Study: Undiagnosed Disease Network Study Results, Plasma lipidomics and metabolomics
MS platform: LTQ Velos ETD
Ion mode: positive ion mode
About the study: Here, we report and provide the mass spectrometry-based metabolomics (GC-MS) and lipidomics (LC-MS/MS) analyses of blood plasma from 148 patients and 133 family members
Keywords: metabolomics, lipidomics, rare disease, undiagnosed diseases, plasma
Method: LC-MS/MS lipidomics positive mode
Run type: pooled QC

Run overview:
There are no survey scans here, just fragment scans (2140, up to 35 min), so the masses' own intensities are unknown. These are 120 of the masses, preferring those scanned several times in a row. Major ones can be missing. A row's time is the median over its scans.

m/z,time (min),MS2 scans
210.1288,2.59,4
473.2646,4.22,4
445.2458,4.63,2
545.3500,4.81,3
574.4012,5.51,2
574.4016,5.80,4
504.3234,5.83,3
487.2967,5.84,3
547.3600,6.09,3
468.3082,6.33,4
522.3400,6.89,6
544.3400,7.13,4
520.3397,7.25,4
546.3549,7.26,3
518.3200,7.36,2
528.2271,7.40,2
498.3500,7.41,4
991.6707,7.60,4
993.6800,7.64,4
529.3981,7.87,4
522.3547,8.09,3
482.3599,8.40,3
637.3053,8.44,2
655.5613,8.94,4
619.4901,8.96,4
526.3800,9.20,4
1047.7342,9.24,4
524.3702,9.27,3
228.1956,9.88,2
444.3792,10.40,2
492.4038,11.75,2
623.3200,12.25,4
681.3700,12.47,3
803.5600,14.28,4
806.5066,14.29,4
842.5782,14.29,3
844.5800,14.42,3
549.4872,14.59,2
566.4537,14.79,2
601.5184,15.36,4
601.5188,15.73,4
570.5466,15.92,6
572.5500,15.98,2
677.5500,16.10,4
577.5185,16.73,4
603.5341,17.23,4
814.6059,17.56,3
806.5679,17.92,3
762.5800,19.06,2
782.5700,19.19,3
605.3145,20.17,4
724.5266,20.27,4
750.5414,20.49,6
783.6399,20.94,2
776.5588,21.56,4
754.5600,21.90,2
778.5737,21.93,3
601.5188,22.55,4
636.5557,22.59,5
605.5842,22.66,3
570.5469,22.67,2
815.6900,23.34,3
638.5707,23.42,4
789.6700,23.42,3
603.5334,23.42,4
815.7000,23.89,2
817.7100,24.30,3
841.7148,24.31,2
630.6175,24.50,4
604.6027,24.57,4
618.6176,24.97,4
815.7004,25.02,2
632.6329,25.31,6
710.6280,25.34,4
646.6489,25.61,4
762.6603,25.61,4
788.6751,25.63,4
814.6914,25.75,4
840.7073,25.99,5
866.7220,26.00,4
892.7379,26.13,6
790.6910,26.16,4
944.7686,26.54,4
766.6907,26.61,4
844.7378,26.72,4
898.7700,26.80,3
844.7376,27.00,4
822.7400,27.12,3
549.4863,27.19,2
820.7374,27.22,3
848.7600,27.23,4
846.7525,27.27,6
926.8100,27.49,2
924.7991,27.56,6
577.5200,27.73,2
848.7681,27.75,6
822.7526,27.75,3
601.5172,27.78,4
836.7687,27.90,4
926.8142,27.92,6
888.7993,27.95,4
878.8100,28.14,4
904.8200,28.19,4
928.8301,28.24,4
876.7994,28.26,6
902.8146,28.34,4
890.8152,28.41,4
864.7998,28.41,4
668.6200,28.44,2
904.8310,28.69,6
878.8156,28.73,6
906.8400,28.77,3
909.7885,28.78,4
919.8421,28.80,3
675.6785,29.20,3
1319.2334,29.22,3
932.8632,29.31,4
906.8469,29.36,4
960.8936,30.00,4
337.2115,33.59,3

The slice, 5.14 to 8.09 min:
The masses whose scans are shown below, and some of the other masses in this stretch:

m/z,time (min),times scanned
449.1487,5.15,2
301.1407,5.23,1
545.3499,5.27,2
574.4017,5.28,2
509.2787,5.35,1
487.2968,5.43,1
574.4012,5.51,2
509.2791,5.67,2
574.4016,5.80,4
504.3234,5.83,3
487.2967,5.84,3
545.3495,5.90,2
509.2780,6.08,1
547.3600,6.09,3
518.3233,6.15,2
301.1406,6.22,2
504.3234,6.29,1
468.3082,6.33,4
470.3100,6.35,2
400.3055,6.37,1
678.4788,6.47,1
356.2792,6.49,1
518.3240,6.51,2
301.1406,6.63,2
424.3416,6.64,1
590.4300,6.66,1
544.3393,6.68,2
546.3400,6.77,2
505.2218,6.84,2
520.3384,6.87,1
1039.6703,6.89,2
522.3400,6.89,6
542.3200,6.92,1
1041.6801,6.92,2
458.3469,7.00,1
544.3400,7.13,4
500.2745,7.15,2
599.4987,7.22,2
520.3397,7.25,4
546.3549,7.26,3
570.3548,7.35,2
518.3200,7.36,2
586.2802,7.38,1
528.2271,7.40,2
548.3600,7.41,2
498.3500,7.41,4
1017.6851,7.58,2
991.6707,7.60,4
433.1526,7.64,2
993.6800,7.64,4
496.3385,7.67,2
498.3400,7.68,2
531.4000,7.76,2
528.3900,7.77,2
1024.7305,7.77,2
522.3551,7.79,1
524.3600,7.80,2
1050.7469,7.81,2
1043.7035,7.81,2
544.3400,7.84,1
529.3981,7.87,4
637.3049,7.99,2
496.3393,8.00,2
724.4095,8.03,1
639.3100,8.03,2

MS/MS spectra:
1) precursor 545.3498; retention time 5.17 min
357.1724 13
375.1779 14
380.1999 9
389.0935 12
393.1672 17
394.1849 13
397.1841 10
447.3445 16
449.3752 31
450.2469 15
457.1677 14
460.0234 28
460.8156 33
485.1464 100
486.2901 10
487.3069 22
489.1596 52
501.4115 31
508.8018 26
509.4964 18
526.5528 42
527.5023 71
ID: Best ion formula, uncertain: C31H50N2O4P+. Another ion of the same compound would help confirm this. Much of the strong signal is not assigned to this ion.

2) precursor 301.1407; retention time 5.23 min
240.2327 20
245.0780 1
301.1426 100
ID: Composition C16H22NaO4+; not identified further. Another ion of the same compound would help confirm this.

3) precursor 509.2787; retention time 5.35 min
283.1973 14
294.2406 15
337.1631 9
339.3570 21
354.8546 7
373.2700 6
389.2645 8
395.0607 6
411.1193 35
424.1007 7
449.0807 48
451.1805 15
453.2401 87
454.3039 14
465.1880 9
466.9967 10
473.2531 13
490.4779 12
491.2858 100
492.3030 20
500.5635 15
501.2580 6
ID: Best ion formula, uncertain: C29H43NaO4P+. Another ion of the same compound would help confirm this. Much of the strong signal is not assigned to this ion.

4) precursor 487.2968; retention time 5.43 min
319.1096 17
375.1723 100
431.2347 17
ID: [M+H]+ of C29H43O4P; best candidate, uncertain: CC(C)(C)c1cc2c(c(C(C)(C)C)c1)OP(=O)(O)Oc1c(cc(C(C)(C)C)cc1C(C)(C)C)C2.
Chance of each structure for C29H43O4P [M+H]+:
- CC(C)(C)c1cc2c(c(C(C)(C)C)c1)OP(=O)(O)Oc1c(cc(C(C)(C)C)cc1C(C)(C)C)C2, p=53%
- CC(C)(C)c1ccc2c(C(C)(C)C)c1Cc1c(C(C)(C)C)ccc(c1C(C)(C)C)OP(=O)(O)O2, p=4%
- COP1(=O)Oc2c(cc(C(C)(C)C)cc2C(C)(C)C)-c2cc(C(C)(C)C)cc(C(C)(C)C)c2O1, p=4%
- CC(C)(C)c1cc2c(c(C(C)(C)C)c1)Cc1c(cc(C(C)(C)C)cc1C(C)(C)C)OP(=O)(O)O2, p=4%
- other, p=35%
Assigned peaks:
- 319.1096 C17H20O4P+ (loss of C12H24)
- 375.1723 C21H28O4P+ (loss of C8H16)
- 431.2347 C25H36O4P+ (loss of C4H8)

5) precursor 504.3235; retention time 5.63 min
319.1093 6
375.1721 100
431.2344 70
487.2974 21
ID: Best ion formula, uncertain: C29H47NO4P+.
Chance of each structure for C29H43O4P [M+NH4]+:
- CC(C)(C)c1cc2c(c(C(C)(C)C)c1)OP(=O)(O)Oc1c(cc(C(C)(C)C)cc1C(C)(C)C)C2, p=47%
- other, p=53%
Assigned peaks:
- 319.1093 C17H20O4P+ (loss of C12H27N)
- 375.1721 C21H28O4P+ (loss of C8H19N)
- 431.2344 C25H36O4P+ (loss of C4H11N)
- 487.2974 C29H44O4P+ (loss of NH3)

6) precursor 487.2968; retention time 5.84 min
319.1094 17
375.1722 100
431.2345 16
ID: [M+H]+ of C29H43O4P; best candidate, uncertain: CC(C)(C)c1cc2c(c(C(C)(C)C)c1)OP(=O)(O)Oc1c(cc(C(C)(C)C)cc1C(C)(C)C)C2.
Chance of each structure for C29H43O4P [M+H]+:
- CC(C)(C)c1cc2c(c(C(C)(C)C)c1)OP(=O)(O)Oc1c(cc(C(C)(C)C)cc1C(C)(C)C)C2, p=54%
- CC(C)(C)c1ccc2c(C(C)(C)C)c1Cc1c(C(C)(C)C)ccc(c1C(C)(C)C)OP(=O)(O)O2, p=4%
- COP1(=O)Oc2c(cc(C(C)(C)C)cc2C(C)(C)C)-c2cc(C(C)(C)C)cc(C(C)(C)C)c2O1, p=4%
- CC(C)(C)c1cc2c(c(C(C)(C)C)c1)Cc1c(cc(C(C)(C)C)cc1C(C)(C)C)OP(=O)(O)O2, p=4%
- other, p=34%
Assigned peaks:
- 319.1094 C17H20O4P+ (loss of C12H24)
- 375.1722 C21H28O4P+ (loss of C8H16)
- 431.2345 C25H36O4P+ (loss of C4H8)

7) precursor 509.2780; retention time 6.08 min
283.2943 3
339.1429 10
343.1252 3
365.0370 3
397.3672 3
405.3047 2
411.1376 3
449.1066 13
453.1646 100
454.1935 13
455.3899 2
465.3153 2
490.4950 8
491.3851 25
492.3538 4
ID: Composition C29H43NaO4P+; not identified further. Another ion of the same compound would help confirm this.

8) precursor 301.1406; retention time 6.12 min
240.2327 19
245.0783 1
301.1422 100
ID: Composition C16H22NaO4+; not identified further. Another ion of the same compound would help confirm this.

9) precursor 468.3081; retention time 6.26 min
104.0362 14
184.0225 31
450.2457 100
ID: Composition C22H47NO7P+; not identified further. This scan alone may not settle the call. Much of the strong signal is not assigned to this ion.

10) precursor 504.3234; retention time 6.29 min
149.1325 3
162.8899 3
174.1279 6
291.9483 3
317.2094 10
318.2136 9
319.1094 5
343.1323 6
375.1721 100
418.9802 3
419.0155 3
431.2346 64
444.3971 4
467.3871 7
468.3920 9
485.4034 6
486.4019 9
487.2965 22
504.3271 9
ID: Best ion formula, uncertain: C29H47NO4P+.
Chance of each structure for C29H43O4P [M+NH4]+:
- CC(C)(C)c1cc2c(c(C(C)(C)C)c1)OP(=O)(O)Oc1c(cc(C(C)(C)C)cc1C(C)(C)C)C2, p=47%
- other, p=53%
Assigned peaks:
- 174.1279 C12H16N+
- 319.1094 C17H20O4P+ (loss of C12H27N)
- 375.1721 C21H28O4P+ (loss of C8H19N)
- 431.2346 C25H36O4P+ (loss of C4H11N)
- 487.2965 C29H44O4P+ (loss of NH3)
- 504.3271 precursor

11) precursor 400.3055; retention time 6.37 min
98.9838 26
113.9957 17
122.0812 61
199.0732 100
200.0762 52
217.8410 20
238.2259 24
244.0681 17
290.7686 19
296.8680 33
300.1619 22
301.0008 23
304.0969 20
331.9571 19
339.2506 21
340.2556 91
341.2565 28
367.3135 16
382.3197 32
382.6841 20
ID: Best ion formula, uncertain: C22H42NO5+. This scan alone may not settle the call.

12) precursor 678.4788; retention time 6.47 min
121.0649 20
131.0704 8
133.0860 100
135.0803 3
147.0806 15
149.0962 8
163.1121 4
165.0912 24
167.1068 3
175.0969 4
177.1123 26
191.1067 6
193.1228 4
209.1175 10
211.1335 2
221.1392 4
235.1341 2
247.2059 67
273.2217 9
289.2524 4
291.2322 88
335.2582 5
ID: Tentatively CCCCCCCCCc1ccc(OCCOCCOCCOCCOCCOCCOCCOCCOCCOCCO)cc1 or a related isomer (C35H64O11, [M+NH4]+). Likely class: Phenol ethers.
Chance of each structure for C35H64O11 [M+NH4]+:
- CCCCCCCCCc1ccc(OCCOCCOCCOCCOCCOCCOCCOCCOCCOCCO)cc1, p=34%
- CC(C)CC(C)CC(C)c1ccc(OCCOCCOCCOCCOCCOCCOCCOCCOCCOCCO)cc1, p=6%
- CCC(C)CCC(CC)c1ccc(OCCOCCOCCOCCOCCOCCOCCOCCOCCOCCO)cc1, p=6%
- CCCCCCC(C)(C)c1ccc(OCCOCCOCCOCCOCCOCCOCCOCCOCCOCCO)cc1, p=4%
- CC(C)CCCCCCc1ccc(OCCOCCOCCOCCOCCOCCOCCOCCOCCOCCO)cc1, p=3%
- other, p=47%
Assigned peaks:
- 121.0649 C8H9O+
- 131.0704 C6H11O3+
- 133.0860 C6H13O3+
- 147.0806 C10H11O+
- 149.0962 C10H13O+
- 163.1121 C11H15O+
- 165.0912 C10H13O2+
- 175.0969 C8H15O4+
- 177.1123 C8H17O4+
- 191.1067 C12H15O2+
- 209.1175 C12H17O3+
- 247.2059 C17H27O+
- 273.2217 C19H29O+
- 291.2322 C19H31O2+
- 335.2582 C21H35O3+

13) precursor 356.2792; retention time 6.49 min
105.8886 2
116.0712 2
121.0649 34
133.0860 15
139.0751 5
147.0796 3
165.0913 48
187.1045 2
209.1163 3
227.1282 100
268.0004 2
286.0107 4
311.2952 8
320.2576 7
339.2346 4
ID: [M+NH4]+ of C20H34O4; best candidate, uncertain: CC(C)(C)CC(C)(C)c1ccc(OCCOCCOCCO)cc1.
Chance of each structure for C20H34O4 [M+NH4]+:
- CC(C)(C)CC(C)(C)c1ccc(OCCOCCOCCO)cc1, p=64%
- CCCCCC(C)(C)c1ccc(OCCOCCOCCO)cc1, p=6%
- other, p=30%
Assigned peaks:
- 121.0649 C8H9O+
- 139.0751 C8H11O2+
- 165.0913 C10H13O2+
- 227.1282 C12H19O4+ (loss of C8H19N)
- 320.2576 C20H34NO2+ (loss of 2 H2O)

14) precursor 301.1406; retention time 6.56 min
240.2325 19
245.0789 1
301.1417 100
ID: Composition C16H22NaO4+; not identified further. Another ion of the same compound would help confirm this.

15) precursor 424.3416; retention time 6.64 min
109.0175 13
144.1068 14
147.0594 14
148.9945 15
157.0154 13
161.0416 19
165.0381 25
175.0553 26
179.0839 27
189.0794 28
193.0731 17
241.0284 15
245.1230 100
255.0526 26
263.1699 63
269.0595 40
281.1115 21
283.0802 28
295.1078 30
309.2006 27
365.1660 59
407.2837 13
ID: Best ion formula, uncertain: C25H46NO4+. Much of the strong signal is not assigned to this ion.

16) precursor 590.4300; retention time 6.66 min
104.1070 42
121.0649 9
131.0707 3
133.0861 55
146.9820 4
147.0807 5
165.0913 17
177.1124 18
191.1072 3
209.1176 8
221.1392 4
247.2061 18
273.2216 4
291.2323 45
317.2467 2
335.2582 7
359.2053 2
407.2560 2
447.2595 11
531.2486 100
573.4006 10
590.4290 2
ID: Low-mass fragments fit 165.0913 C10H13O2+, 133.0861 C6H13O3+, 121.0649 C8H9O+, 104.1070 C5H14NO+. Often a marker: 133.0861 (polyethylene glycol unit), 104.1070 (choline); isomers are possible. No formula scored well. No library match.

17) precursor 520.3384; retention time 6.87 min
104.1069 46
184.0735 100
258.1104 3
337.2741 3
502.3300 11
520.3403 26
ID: Level 3: LPC 18:2 | C26H50NO7P | [M+H]+. Double-bond position and branching are not determined.
Assigned peaks:
- 104.1069 C5H14NO+
- 184.0735 C5H15NO4P+
- 502.3300 C26H49NO6P+ (loss of H2O)
- 520.3403 precursor

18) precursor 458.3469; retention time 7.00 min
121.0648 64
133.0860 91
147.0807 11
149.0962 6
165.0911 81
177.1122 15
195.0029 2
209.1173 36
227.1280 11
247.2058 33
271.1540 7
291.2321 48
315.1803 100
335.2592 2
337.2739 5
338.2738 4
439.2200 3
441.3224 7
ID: Likely formula C25H44O6 ([M+NH4]+, ion C25H48NO6+). Likely class: Benzene and substituted derivatives.
Chance of each structure for C25H44O6 [M+NH4]+:
- CCCCCCC(C)(C)c1ccc(OCCOCCOCCOCCOCCO)cc1, p=43%
- CCCCCCCCCc1ccc(OCCOCCOCCOCCOCCO)cc1, p=11%
- CCCCCC(C)(CC)c1ccc(OCCOCCOCCOCCOCCO)cc1, p=4%
- CCC(C)CCC(CC)c1ccc(OCCOCCOCCOCCOCCO)cc1, p=4%
- other, p=38%
Assigned peaks:
- 121.0648 C8H9O+
- 147.0807 C10H11O+
- 149.0962 C10H13O+
- 165.0911 C10H13O2+
- 209.1173 C12H17O3+
- 227.1280 C12H19O4+
- 247.2058 C17H27O+
- 271.1540 C14H23O5+ (loss of C11H25NO)
- 315.1803 C16H27O6+ (loss of C9H21N)
- 337.2739 C21H37O3+ (loss of C4H11NO3)
- 441.3224 C25H45O6+ (loss of NH3)

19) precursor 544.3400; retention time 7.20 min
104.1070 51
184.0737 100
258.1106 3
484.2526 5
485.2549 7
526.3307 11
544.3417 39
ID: Lipid: LPC 20:4 (C28H50NO7P, [M+H]+).
Assigned peaks:
- 104.1070 C5H14NO+
- 184.0737 C5H15NO4P+
- 526.3307 C28H49NO6P+ (loss of H2O)
- 544.3417 precursor

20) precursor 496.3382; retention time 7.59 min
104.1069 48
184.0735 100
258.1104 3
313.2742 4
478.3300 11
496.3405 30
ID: Fragments are those of a lysophosphatidylcholine. Mass fits LPC 16:0, C24H50NO7P, as [M+H]+. The spectrum gives chain length, not branching or attachment site.
Assigned peaks:
- 104.1069 C5H14NO+
- 184.0735 C5H15NO4P+
- 478.3300 C24H49NO6P+ (loss of H2O)
- 496.3405 precursor

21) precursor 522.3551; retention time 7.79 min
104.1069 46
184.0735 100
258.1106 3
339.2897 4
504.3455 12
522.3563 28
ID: lysophosphatidylcholine; LPC 18:1; C26H52NO7P; [M+H]+.
Assigned peaks:
- 104.1069 C5H14NO+
- 184.0735 C5H15NO4P+
- 504.3455 C26H51NO6P+ (loss of H2O)
- 522.3563 precursor

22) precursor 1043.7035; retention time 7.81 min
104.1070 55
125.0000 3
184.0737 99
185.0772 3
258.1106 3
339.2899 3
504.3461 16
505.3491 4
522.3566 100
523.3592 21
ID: Elutes with scan 21, and together they fit one molecule, C26H52NO7P, as [M+H]+ there and [2M+H]+ here. The ion is then C52H105N2O14P2+.
Assigned peaks:
- 104.1070 C5H14NO+
- 184.0737 C5H15NO4P+

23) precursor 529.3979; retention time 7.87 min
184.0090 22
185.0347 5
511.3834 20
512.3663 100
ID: Best ion formula, uncertain: C32H53N2O4+. This scan alone may not settle the call.

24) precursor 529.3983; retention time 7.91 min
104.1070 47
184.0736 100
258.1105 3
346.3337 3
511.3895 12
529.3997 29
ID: Mass differences fit H2O to 511.3895. Formula candidates: C32H53N2O4+, score 0.73; C25H58N2O7P+, score 0.24. The first would be C32H52N2O4 as [M+H]+. If C32H53N2O4+: assigned ions: 511.3895 C32H51N2O3+, 104.1070 C5H14NO+. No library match.

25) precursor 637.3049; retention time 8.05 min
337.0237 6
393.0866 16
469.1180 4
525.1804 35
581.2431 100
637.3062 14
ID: Best ion formula, uncertain: C33H51O8P2+. Another ion of the same compound would help confirm this.
Assigned peaks:
- 337.0237 C11H15O8P2+
- 393.0866 C15H23O8P2+
- 525.1804 C25H35O8P2+ (loss of C8H16)
- 581.2431 C29H43O8P2+ (loss of C4H8)
- 637.3062 precursor

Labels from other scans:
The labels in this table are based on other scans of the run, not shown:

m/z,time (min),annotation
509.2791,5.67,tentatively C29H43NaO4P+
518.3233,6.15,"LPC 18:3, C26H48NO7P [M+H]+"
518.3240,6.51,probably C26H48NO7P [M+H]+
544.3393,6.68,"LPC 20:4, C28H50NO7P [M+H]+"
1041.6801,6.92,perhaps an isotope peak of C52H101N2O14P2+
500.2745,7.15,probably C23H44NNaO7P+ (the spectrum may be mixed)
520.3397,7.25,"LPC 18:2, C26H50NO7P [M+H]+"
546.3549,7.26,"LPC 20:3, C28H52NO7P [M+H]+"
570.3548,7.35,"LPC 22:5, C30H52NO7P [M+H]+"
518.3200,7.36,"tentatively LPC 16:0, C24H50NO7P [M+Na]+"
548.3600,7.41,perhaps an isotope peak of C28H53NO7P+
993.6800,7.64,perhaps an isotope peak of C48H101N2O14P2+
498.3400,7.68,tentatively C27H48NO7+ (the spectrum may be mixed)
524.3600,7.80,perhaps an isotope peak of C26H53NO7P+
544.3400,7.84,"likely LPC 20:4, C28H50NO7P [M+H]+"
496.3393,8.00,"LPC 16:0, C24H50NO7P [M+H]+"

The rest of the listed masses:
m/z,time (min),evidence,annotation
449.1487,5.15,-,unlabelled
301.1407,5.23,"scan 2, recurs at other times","probably C16H22NaO4+ (perhaps background, or a peak's tail)"
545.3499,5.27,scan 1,tentatively C31H50N2O4P+ (the spectrum may be mixed)
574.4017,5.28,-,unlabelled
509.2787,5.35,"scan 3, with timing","probably [M+Na]+ of the molecule that gives 487.2968 (C29H43O4P), usually a lab contaminant"
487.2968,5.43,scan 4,"tentatively CC(C)(C)c1cc2c(c(C(C)(C)C)c1)OP(=O)(O)Oc1c(cc(C(C)(C)C)cc1C(C)(C)C)C2, C29H43O4P [M+H]+, usually a lab contaminant"
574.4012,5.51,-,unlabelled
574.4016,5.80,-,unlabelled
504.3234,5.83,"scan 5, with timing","probably [M+NH4]+ of the molecule that gives 487.2967 (C29H43O4P), usually a lab contaminant"
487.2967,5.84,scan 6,"tentatively CC(C)(C)c1cc2c(c(C(C)(C)C)c1)OP(=O)(O)Oc1c(cc(C(C)(C)C)cc1C(C)(C)C)C2, C29H43O4P [M+H]+, usually a lab contaminant"
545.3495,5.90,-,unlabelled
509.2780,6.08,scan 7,probably C29H43NaO4P+
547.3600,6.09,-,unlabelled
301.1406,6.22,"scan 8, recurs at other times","probably C16H22NaO4+ (perhaps background, or a peak's tail)"
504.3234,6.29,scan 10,tentatively C29H47NO4P+
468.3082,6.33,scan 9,probably C22H47NO7P+ (the spectrum may be mixed)
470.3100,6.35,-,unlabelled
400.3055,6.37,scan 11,tentatively C22H42NO5+
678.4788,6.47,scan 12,"tentatively CCCCCCCCCc1ccc(OCCOCCOCCOCCOCCOCCOCCOCCOCCOCCO)cc1 or an isomer, C35H64O11 [M+NH4]+, usually a lab contaminant"
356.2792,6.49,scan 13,"tentatively CC(C)(C)CC(C)(C)c1ccc(OCCOCCOCCO)cc1, C20H34O4 [M+NH4]+, usually a lab contaminant"
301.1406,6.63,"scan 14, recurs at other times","probably C16H22NaO4+ (perhaps background, or a peak's tail)"
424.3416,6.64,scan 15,tentatively C25H46NO4+ (the spectrum may be mixed)
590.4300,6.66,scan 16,unlabelled
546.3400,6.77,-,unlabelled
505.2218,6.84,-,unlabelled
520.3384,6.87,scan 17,"LPC 18:2, C26H50NO7P [M+H]+"
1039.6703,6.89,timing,probably [2M+H]+ of the molecule that gives 520.3384 (LPC 18:2)
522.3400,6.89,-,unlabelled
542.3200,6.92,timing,probably [M+Na]+ of the molecule that gives 520.3384 (LPC 18:2)
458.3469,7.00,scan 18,probably C25H44O6 [M+NH4]+
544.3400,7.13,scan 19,"LPC 20:4, C28H50NO7P [M+H]+"
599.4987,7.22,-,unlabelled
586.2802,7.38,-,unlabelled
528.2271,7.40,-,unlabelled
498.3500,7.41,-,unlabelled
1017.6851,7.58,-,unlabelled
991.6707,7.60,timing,probably [2M+H]+ of the molecule that gives 496.3385 (LPC 16:0)
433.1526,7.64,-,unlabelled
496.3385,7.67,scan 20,"LPC 16:0, C24H50NO7P [M+H]+"
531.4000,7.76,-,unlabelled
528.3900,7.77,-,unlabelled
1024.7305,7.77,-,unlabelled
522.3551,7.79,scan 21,"LPC 18:1, C26H52NO7P [M+H]+"
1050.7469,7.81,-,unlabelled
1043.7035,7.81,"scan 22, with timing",probably [2M+H]+ of the molecule that gives 522.3551 (LPC 18:1)
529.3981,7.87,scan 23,tentatively C32H53N2O4+
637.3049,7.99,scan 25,tentatively C33H51O8P2+
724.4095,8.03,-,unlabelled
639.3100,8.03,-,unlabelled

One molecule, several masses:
- At 5.43 min, 2 masses probably come from one molecule, tentatively CC(C)(C)c1cc2c(c(C(C)(C)C)c1)OP(=O)(O)Oc1c(cc(C(C)(C)C)cc1C(C)(C)C)C2 (C29H43O4P), usually a lab contaminant: 487.2968 [M+H]+ and 509.2787 [M+Na]+.
- At 5.84 min, 2 masses probably come from one molecule, tentatively CC(C)(C)c1cc2c(c(C(C)(C)C)c1)OP(=O)(O)Oc1c(cc(C(C)(C)C)cc1C(C)(C)C)C2 (C29H43O4P), usually a lab contaminant: 487.2967 [M+H]+ and 504.3234 [M+NH4]+.
- At 6.87 min, 3 masses probably come from one molecule, LPC 18:2 (C26H50NO7P): 520.3384 [M+H]+, 542.3200 [M+Na]+ and 1039.6703 [2M+H]+.
- At 7.67 min, 2 masses probably come from one molecule, LPC 16:0 (C24H50NO7P): 496.3385 [M+H]+ and 991.6707 [2M+H]+.
- At 7.79 min, 2 masses probably come from one molecule, LPC 18:1 (C26H52NO7P): 522.3551 [M+H]+ and 1043.7035 [2M+H]+.